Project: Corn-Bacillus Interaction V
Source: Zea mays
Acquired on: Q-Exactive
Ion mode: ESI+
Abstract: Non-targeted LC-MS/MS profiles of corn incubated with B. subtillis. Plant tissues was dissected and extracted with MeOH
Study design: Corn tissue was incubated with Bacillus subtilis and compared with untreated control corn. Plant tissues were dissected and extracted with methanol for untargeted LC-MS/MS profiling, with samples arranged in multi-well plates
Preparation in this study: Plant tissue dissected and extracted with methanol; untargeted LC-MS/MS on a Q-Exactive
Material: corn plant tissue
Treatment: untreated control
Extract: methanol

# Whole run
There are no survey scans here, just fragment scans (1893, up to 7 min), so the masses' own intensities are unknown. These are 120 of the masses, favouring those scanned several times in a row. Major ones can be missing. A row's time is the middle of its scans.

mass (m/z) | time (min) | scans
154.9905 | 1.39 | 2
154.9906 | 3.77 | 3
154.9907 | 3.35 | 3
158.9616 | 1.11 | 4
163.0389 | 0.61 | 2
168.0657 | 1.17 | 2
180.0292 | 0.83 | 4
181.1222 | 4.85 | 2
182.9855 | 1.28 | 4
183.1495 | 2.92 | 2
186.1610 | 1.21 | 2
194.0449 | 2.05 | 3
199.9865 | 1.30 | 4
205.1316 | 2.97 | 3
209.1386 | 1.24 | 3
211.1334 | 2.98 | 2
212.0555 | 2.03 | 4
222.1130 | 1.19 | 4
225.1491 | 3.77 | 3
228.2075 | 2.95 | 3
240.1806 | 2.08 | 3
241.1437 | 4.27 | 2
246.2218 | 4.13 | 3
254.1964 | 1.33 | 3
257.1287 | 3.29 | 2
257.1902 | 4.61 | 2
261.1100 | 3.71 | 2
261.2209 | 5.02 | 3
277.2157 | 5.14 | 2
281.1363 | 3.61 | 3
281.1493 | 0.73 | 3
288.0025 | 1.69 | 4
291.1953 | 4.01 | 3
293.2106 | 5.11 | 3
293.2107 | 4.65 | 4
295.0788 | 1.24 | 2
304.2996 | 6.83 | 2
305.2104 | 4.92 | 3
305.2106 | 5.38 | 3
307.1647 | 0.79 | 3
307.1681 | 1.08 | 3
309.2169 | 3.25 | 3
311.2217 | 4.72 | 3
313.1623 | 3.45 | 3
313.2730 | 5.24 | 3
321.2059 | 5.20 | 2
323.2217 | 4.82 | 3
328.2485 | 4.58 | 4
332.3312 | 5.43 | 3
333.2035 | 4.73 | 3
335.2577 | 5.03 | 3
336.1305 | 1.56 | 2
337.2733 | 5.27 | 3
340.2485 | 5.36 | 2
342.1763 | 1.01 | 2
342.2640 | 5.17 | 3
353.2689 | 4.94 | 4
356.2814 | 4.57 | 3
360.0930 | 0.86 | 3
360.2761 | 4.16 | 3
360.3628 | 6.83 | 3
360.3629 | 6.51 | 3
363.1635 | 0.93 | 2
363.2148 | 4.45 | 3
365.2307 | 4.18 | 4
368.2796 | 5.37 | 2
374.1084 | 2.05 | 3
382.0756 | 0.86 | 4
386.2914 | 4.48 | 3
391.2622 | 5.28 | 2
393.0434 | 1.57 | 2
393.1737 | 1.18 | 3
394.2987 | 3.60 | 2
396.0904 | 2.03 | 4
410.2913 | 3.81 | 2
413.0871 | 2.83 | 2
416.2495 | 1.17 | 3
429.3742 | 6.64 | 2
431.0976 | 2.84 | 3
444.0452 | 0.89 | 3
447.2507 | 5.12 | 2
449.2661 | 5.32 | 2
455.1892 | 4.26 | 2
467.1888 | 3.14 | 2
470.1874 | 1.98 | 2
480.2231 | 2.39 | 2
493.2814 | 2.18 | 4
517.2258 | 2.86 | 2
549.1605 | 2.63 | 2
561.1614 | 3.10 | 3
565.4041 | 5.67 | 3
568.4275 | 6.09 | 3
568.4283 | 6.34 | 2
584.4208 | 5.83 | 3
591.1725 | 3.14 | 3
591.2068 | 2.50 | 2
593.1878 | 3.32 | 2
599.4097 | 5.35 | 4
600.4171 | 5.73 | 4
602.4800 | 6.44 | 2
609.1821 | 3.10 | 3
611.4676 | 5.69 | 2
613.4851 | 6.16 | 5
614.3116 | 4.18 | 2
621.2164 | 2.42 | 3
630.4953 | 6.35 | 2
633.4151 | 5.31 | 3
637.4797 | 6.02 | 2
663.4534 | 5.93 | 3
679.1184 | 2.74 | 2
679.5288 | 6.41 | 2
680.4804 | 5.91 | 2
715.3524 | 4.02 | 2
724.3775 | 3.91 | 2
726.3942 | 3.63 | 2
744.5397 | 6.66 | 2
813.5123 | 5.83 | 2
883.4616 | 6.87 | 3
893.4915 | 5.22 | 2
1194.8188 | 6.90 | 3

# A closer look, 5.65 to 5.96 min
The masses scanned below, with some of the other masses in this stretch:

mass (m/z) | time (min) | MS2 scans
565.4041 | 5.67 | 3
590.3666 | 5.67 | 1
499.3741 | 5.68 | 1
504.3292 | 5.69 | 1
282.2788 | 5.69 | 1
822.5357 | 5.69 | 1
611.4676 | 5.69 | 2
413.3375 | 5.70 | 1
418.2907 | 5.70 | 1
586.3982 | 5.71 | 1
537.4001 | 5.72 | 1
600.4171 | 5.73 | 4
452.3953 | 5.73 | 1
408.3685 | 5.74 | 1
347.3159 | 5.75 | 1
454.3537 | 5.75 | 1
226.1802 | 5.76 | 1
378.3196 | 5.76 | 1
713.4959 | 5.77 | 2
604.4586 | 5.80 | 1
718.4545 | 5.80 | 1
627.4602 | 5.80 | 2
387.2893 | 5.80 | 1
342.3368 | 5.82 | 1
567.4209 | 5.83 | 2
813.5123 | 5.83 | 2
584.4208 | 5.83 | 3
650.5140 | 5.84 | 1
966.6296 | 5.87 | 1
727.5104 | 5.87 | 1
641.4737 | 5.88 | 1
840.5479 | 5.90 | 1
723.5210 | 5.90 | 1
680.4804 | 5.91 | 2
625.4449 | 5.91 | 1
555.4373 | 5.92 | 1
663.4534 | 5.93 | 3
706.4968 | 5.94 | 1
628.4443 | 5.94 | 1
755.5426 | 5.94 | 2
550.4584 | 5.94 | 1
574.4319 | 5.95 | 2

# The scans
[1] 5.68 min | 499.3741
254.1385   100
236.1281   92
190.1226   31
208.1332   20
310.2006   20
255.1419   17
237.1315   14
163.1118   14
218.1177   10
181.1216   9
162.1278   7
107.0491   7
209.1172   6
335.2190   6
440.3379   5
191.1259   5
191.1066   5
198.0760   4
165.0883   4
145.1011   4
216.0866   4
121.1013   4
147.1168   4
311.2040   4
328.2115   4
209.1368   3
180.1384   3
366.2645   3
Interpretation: Tentative composition C27H51N2O6+.
Peak assignments: 440.3379 = C25H46NO5+; 335.2190 = C15H31N2O6+; 310.2006 = C17H28NO4+; 254.1385 = C13H20NO4+; 236.1281 = C13H18NO3+; 218.1177 = C13H16NO2+; 216.0866 = C9H14NO5+; 209.1172 = C12H17O3+; 208.1332 = C12H18NO2+; 198.0760 = C9H12NO4+; 191.1066 = C12H15O2+; 190.1226 = C12H16NO+; 181.1216 = C11H17O2+; 163.1118 = C11H15O+; 162.1278 = C11H16N+; 145.1011 = C11H13+; 121.1013 = C9H13+; 107.0491 = C7H7O+

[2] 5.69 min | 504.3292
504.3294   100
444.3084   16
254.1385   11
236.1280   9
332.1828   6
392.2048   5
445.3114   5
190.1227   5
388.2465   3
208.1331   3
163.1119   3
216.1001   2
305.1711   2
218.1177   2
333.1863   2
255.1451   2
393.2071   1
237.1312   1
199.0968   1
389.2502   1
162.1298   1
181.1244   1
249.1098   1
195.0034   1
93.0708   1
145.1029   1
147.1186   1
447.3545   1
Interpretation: Tentative composition C27H47NNaO6+.
Peak assignments: 504.3294 = C27H47NNaO6+ (precursor); 444.3084 = C25H43NNaO4+; 392.2048 = C19H31NNaO6+; 388.2465 = C21H35NNaO4+; 332.1828 = C17H27NNaO4+; 305.1711 = C16H26NaO4+; 254.1385 = C13H20NO4+; 249.1098 = C12H18NaO4+; 236.1280 = C13H18NO3+; 218.1177 = C13H16NO2+; 216.1001 = C11H15NNaO2+; 208.1331 = C12H18NO2+; 199.0968 = C10H15O4+; 190.1227 = C12H16NO+; 163.1119 = C11H15O+; 93.0708 = C7H9+

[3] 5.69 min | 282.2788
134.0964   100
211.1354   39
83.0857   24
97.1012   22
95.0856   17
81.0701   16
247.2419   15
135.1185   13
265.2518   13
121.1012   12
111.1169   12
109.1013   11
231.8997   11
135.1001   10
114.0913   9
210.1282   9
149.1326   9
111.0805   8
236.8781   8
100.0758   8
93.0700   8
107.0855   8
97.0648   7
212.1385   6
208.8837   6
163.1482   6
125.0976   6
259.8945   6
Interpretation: Composition C18H36NO+; not identified further. A better scan would help confirm this.

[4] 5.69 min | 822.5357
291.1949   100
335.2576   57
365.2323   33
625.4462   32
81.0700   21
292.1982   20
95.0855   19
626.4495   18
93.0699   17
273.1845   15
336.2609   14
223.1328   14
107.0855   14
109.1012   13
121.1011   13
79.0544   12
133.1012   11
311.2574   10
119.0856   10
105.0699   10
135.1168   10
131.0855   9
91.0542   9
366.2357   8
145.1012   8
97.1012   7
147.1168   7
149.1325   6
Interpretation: Likely formula C45H72O12 ([M+NH4]+, ion C45H76NO12+).
Peak assignments: 626.4495 = C31H64NO11+; 625.4462 = C39H61O6+; 365.2323 = C21H33O5+; 335.2576 = C21H35O3+; 311.2574 = C19H35O3+; 291.1949 = C18H27O3+; 273.1845 = C18H25O2+; 223.1328 = C13H19O3+; 149.1325 = C11H17+; 147.1168 = C11H15+; 145.1012 = C11H13+; 135.1168 = C10H15+; 133.1012 = C10H13+; 131.0855 = C10H11+; 121.1011 = C9H13+; 119.0856 = C9H11+; 109.1012 = C8H13+; 107.0855 = C8H11+; 105.0699 = C8H9+; 97.1012 = C7H13+; 95.0855 = C7H11+; 93.0699 = C7H9+; 91.0542 = C7H7+; 81.0700 = C6H9+; 79.0544 = C6H7+

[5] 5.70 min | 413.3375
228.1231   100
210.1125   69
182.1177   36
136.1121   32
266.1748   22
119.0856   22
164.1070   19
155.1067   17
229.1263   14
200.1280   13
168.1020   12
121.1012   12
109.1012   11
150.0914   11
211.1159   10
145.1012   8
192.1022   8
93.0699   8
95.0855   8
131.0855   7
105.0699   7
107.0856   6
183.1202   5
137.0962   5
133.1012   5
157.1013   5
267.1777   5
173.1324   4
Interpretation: Tentative composition C23H45N2O4+.
Peak assignments: 228.1231 = C11H18NO4+; 210.1125 = C11H16NO3+; 200.1280 = C10H18NO3+; 192.1022 = C11H14NO2+; 182.1177 = C10H16NO2+; 168.1020 = C9H14NO2+; 164.1070 = C10H14NO+; 157.1013 = C12H13+; 155.1067 = C9H15O2+; 150.0914 = C9H12NO+; 145.1012 = C11H13+; 137.0962 = C9H13O+; 136.1121 = C9H14N+; 133.1012 = C10H13+; 131.0855 = C10H11+; 121.1012 = C9H13+; 119.0856 = C9H11+; 109.1012 = C8H13+; 107.0856 = C8H11+; 105.0699 = C8H9+; 95.0855 = C7H11+; 93.0699 = C7H9+

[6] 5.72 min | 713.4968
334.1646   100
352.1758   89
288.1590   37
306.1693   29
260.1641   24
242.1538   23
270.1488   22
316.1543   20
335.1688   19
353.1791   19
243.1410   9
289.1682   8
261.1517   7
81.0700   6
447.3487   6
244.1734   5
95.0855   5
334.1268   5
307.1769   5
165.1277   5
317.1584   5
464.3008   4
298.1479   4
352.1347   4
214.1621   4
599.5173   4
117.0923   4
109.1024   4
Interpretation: Low-mass fragments fit 95.0855 C7H11+, 81.0700 C6H9+.

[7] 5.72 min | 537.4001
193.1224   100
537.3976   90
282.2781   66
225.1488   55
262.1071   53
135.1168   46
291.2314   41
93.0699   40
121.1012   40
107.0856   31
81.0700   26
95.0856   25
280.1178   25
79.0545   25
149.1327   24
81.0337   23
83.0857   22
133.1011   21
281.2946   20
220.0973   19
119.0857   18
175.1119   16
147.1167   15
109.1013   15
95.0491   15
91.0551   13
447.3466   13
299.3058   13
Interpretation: Low-mass fragments fit 149.1327 C11H17+, 147.1167 C11H15+, 135.1168 C10H15+, 133.1011 C10H13+, 121.1012 C9H13+, 119.0857 C9H11+, 109.1013 C8H13+, 107.0856 C8H11+, 95.0856 C7H11+, 93.0699 C7H9+, 91.0551 C7H7+, 83.0857 C6H11+, 81.0700 C6H9+, 81.0337 C5H5O+, 79.0545 C6H7+.

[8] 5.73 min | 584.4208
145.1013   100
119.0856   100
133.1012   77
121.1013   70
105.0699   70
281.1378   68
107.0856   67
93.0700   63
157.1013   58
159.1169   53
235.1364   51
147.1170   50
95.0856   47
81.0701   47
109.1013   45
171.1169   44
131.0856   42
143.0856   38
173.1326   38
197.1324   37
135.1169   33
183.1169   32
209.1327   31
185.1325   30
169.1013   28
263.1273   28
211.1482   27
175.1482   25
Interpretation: Low-mass fragments fit 173.1326 C13H17+, 171.1169 C13H15+, 169.1013 C13H13+, 159.1169 C12H15+, 157.1013 C12H13+, 147.1170 C11H15+, 145.1013 C11H13+, 143.0856 C11H11+, 135.1169 C10H15+, 133.1012 C10H13+, 131.0856 C10H11+, 121.1013 C9H13+, 119.0856 C9H11+, 109.1013 C8H13+, 107.0856 C8H11+, 105.0699 C8H9+, 95.0856 C7H11+, 93.0700 C7H9+, 81.0701 C6H9+.

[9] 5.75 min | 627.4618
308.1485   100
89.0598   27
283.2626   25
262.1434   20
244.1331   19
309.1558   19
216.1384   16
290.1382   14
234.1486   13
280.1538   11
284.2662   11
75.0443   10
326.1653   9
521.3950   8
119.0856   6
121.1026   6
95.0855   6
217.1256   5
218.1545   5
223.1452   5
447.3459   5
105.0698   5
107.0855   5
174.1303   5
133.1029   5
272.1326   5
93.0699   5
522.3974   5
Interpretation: Tentative composition C34H63N2O8+. A better scan would help confirm this.
Peak assignments: 521.3950 = C30H53N2O5+; 447.3459 = C28H47O4+; 309.1558 = C13H25O8+; 308.1485 = C16H22NO5+; 290.1382 = C16H20NO4+; 283.2626 = C18H35O2+; 280.1538 = C15H22NO4+; 262.1434 = C15H20NO3+; 244.1331 = C15H18NO2+; 234.1486 = C14H20NO2+; 223.1452 = C12H19N2O2+; 218.1545 = C14H20NO+; 216.1384 = C14H18NO+; 119.0856 = C9H11+; 107.0855 = C8H11+; 105.0698 = C8H9+; 95.0855 = C7H11+; 93.0699 = C7H9+; 75.0443 = C3H7O2+

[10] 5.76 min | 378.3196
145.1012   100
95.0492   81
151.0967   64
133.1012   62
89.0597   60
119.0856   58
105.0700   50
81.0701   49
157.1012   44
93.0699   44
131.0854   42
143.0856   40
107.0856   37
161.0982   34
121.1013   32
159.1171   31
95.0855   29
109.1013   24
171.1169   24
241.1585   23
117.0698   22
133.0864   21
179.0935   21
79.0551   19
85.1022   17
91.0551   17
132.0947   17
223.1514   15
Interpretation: Likely formula C20H40O5 ([M+NH4]+, ion C20H44NO5+). A better scan would help confirm this.
Peak assignments: 171.1169 = C13H15+; 159.1171 = C12H15+; 157.1012 = C12H13+; 151.0967 = C6H15O4+; 145.1012 = C11H13+; 143.0856 = C11H11+; 133.1012 = C10H13+; 131.0854 = C10H11+; 121.1013 = C9H13+; 119.0856 = C9H11+; 117.0698 = C9H9+; 109.1013 = C8H13+; 107.0856 = C8H11+; 105.0700 = C8H9+; 95.0855 = C7H11+; 95.0492 = C6H7O+; 93.0699 = C7H9+; 91.0551 = C7H7+; 85.1022 = C6H13+; 81.0701 = C6H9+; 79.0551 = C6H7+
Structure candidates for C20H40O5 [M+NH4]+, most likely first: CCCCCCCCCCCCCOCCOCCOCCOC=O (in silico), p=0.14; none of these, p=0.86

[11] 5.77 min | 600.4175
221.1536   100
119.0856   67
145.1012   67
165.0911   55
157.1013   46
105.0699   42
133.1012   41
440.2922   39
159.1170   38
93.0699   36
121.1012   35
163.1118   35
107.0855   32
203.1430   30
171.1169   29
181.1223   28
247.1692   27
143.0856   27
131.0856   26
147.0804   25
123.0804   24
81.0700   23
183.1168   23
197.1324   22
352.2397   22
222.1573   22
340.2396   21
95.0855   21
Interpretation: Ranked ion formulas (unconfirmed): C36H59NO4P+ 0.23. Low-mass fragments fit 171.1169 C13H15+, 159.1170 C12H15+, 157.1013 C12H13+, 145.1012 C11H13+, 143.0856 C11H11+, 133.1012 C10H13+, 131.0856 C10H11+, 121.1012 C9H13+, 119.0856 C9H11+, 107.0855 C8H11+, 105.0699 C8H9+, 95.0855 C7H11+, 93.0699 C7H9+, 81.0700 C6H9+.

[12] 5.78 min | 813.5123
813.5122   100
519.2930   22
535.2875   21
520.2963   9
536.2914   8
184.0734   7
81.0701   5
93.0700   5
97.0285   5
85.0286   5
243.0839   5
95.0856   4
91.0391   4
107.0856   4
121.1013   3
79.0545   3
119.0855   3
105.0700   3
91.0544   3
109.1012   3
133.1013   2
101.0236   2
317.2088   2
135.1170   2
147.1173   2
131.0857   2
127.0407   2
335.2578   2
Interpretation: Tentative composition C45H74NaO11+. A better scan would help confirm this.
Peak assignments: 813.5122 = C45H74NaO11+ (precursor); 535.2875 = C27H44NaO9+; 335.2578 = C21H35O3+; 317.2088 = C18H30NaO3+; 243.0839 = C9H16NaO6+; 147.1173 = C11H15+; 135.1170 = C10H15+; 133.1013 = C10H13+; 131.0857 = C10H11+; 121.1013 = C9H13+; 119.0855 = C9H11+; 109.1012 = C8H13+; 107.0856 = C8H11+; 105.0700 = C8H9+; 101.0236 = C4H5O3+; 97.0285 = C5H5O2+; 95.0856 = C7H11+; 93.0700 = C7H9+; 91.0544 = C7H7+; 91.0391 = C3H7O3+; 85.0286 = C4H5O2+; 81.0701 = C6H9+; 79.0545 = C6H7+

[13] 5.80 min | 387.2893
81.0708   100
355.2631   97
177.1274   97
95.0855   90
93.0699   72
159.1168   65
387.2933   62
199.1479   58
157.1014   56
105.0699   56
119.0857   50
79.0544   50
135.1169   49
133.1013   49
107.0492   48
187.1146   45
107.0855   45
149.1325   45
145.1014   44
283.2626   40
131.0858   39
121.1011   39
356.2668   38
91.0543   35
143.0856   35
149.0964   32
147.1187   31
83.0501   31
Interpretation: Neutral losses: CH4O to 355.2631. Low-mass fragments fit 159.1168 C12H15+, 157.1014 C12H13+, 149.1325 C11H17+, 149.0964 C10H13O+, 145.1014 C11H13+, 143.0856 C11H11+, 135.1169 C10H15+, 133.1013 C10H13+, 131.0858 C10H11+, 121.1011 C9H13+, 119.0857 C9H11+, 107.0855 C8H11+, 107.0492 C7H7O+, 105.0699 C8H9+, 95.0855 C7H11+, 93.0699 C7H9+, 91.0543 C7H7+, 79.0544 C6H7+. Commonly read as 91.0543 (benzyl or tropylium), though other structures fit.

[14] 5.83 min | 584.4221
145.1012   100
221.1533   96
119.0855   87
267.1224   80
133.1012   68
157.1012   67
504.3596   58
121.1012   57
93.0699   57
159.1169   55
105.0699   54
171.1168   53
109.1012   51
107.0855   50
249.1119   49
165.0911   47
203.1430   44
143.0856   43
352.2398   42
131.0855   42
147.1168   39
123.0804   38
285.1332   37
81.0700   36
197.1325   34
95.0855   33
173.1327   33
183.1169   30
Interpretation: Low-mass fragments fit 173.1327 C13H17+, 171.1168 C13H15+, 159.1169 C12H15+, 157.1012 C12H13+, 147.1168 C11H15+, 145.1012 C11H13+, 143.0856 C11H11+, 133.1012 C10H13+, 131.0855 C10H11+, 121.1012 C9H13+, 119.0855 C9H11+, 109.1012 C8H13+, 107.0855 C8H11+, 105.0699 C8H9+, 95.0855 C7H11+, 93.0699 C7H9+, 81.0700 C6H9+.

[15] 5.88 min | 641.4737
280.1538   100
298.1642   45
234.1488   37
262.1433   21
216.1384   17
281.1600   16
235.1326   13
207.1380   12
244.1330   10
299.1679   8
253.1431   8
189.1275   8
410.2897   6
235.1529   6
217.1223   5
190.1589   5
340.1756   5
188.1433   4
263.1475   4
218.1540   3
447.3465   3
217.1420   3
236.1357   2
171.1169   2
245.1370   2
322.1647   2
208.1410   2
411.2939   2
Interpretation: Tentative composition C35H65N2O8+.
Peak assignments: 410.2897 = C23H40NO5+; 340.1756 = C17H26NO6+; 298.1642 = C15H24NO5+; 280.1538 = C15H22NO4+; 262.1433 = C15H20NO3+; 253.1431 = C14H21O4+; 244.1330 = C15H18NO2+; 235.1326 = C14H19O3+; 234.1488 = C14H20NO2+; 217.1223 = C14H17O2+; 216.1384 = C14H18NO+; 207.1380 = C13H19O2+; 190.1589 = C13H20N+; 189.1275 = C13H17O+

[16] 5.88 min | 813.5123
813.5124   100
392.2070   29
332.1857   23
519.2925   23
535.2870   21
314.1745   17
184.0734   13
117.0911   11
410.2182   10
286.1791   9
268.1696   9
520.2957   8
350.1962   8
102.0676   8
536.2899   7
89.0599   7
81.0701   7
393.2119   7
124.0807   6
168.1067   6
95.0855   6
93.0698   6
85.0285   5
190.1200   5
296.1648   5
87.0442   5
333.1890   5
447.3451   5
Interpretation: Low-mass fragments fit 117.0911 C6H13O2+, 95.0855 C7H11+, 93.0698 C7H9+, 89.0599 C4H9O2+, 87.0442 C4H7O2+, 85.0285 C4H5O2+, 81.0701 C6H9+. Commonly read as 89.0599 (polyethylene glycol unit), though other structures fit.

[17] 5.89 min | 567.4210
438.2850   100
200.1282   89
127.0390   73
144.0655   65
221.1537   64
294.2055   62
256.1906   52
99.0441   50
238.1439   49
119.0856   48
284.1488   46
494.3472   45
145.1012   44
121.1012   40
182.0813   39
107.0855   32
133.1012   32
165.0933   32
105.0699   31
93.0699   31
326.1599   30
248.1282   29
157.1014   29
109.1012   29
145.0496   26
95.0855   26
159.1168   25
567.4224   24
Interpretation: Composition C40H55O2+; not identified further. A better scan would help confirm this. Much of the strong signal is not assigned to this ion.

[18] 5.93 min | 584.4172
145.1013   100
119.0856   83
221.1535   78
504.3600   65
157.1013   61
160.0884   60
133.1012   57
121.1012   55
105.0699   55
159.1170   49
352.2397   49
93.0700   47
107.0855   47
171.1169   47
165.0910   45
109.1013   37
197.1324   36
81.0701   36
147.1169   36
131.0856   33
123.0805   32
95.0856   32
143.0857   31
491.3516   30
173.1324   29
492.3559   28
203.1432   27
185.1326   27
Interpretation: Tentative composition C32H58NO8+. Another ion of the same compound would help confirm this.
Peak assignments: 492.3559 = C25H50NO8+; 221.1535 = C14H21O2+; 203.1432 = C14H19O+; 197.1324 = C15H17+; 185.1326 = C14H17+; 173.1324 = C13H17+; 171.1169 = C13H15+; 165.0910 = C10H13O2+; 160.0884 = C11H12O+•; 159.1170 = C12H15+; 157.1013 = C12H13+; 147.1169 = C11H15+; 145.1013 = C11H13+; 143.0857 = C11H11+; 133.1012 = C10H13+; 131.0856 = C10H11+; 123.0805 = C8H11O+; 121.1012 = C9H13+; 119.0856 = C9H11+; 109.1013 = C8H13+; 107.0855 = C8H11+; 105.0699 = C8H9+; 95.0856 = C7H11+; 93.0700 = C7H9+; 81.0701 = C6H9+

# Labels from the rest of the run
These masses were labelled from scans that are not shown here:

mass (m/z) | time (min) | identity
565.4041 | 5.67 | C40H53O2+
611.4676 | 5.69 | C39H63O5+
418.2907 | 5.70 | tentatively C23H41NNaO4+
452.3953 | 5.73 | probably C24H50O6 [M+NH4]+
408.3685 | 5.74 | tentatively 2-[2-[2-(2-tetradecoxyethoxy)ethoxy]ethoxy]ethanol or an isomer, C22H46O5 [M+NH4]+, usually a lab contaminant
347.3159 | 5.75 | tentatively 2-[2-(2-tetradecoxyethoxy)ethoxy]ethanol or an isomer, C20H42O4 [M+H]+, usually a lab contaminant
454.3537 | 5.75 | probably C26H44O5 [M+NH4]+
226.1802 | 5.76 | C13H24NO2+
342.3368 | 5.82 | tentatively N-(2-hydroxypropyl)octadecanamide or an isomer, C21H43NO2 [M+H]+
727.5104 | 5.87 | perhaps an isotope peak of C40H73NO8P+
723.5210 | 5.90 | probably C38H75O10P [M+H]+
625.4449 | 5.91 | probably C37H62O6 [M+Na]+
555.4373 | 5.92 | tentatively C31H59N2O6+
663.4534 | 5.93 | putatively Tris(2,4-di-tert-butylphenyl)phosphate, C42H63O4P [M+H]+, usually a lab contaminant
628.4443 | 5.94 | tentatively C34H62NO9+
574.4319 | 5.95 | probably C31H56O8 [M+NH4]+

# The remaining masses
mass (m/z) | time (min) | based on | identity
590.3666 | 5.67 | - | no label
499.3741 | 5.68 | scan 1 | tentatively C27H51N2O6+
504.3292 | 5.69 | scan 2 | tentatively C27H47NNaO6+
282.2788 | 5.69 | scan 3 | probably C18H36NO+
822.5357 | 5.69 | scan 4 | probably C45H72O12 [M+NH4]+
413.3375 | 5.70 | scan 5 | tentatively C23H45N2O4+
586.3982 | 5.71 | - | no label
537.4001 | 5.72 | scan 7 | no label
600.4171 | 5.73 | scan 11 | no label
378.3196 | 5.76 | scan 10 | probably C20H40O5 [M+NH4]+
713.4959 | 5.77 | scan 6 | no label
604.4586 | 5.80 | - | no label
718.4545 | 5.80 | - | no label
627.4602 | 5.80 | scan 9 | tentatively C34H63N2O8+
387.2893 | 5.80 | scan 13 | no label
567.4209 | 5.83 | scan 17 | probably C40H55O2+ (the spectrum may be mixed)
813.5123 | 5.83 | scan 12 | tentatively C45H74NaO11+
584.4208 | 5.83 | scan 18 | tentatively C32H58NO8+
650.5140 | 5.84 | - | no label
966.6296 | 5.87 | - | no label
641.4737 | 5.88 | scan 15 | tentatively C35H65N2O8+
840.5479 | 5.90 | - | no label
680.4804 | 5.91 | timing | probably [M+NH4]+ of the molecule that gives 663.4534 (putatively Tris(2,4-di-tert-butylphenyl)phosphate), usually a lab contaminant
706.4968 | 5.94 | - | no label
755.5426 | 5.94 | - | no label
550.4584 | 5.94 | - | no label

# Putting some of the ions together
- At 5.93 min, 2 masses probably come from one molecule, putatively Tris(2,4-di-tert-butylphenyl)phosphate (C42H63O4P), usually a lab contaminant: 663.4534 [M+H]+ and 680.4804 [M+NH4]+.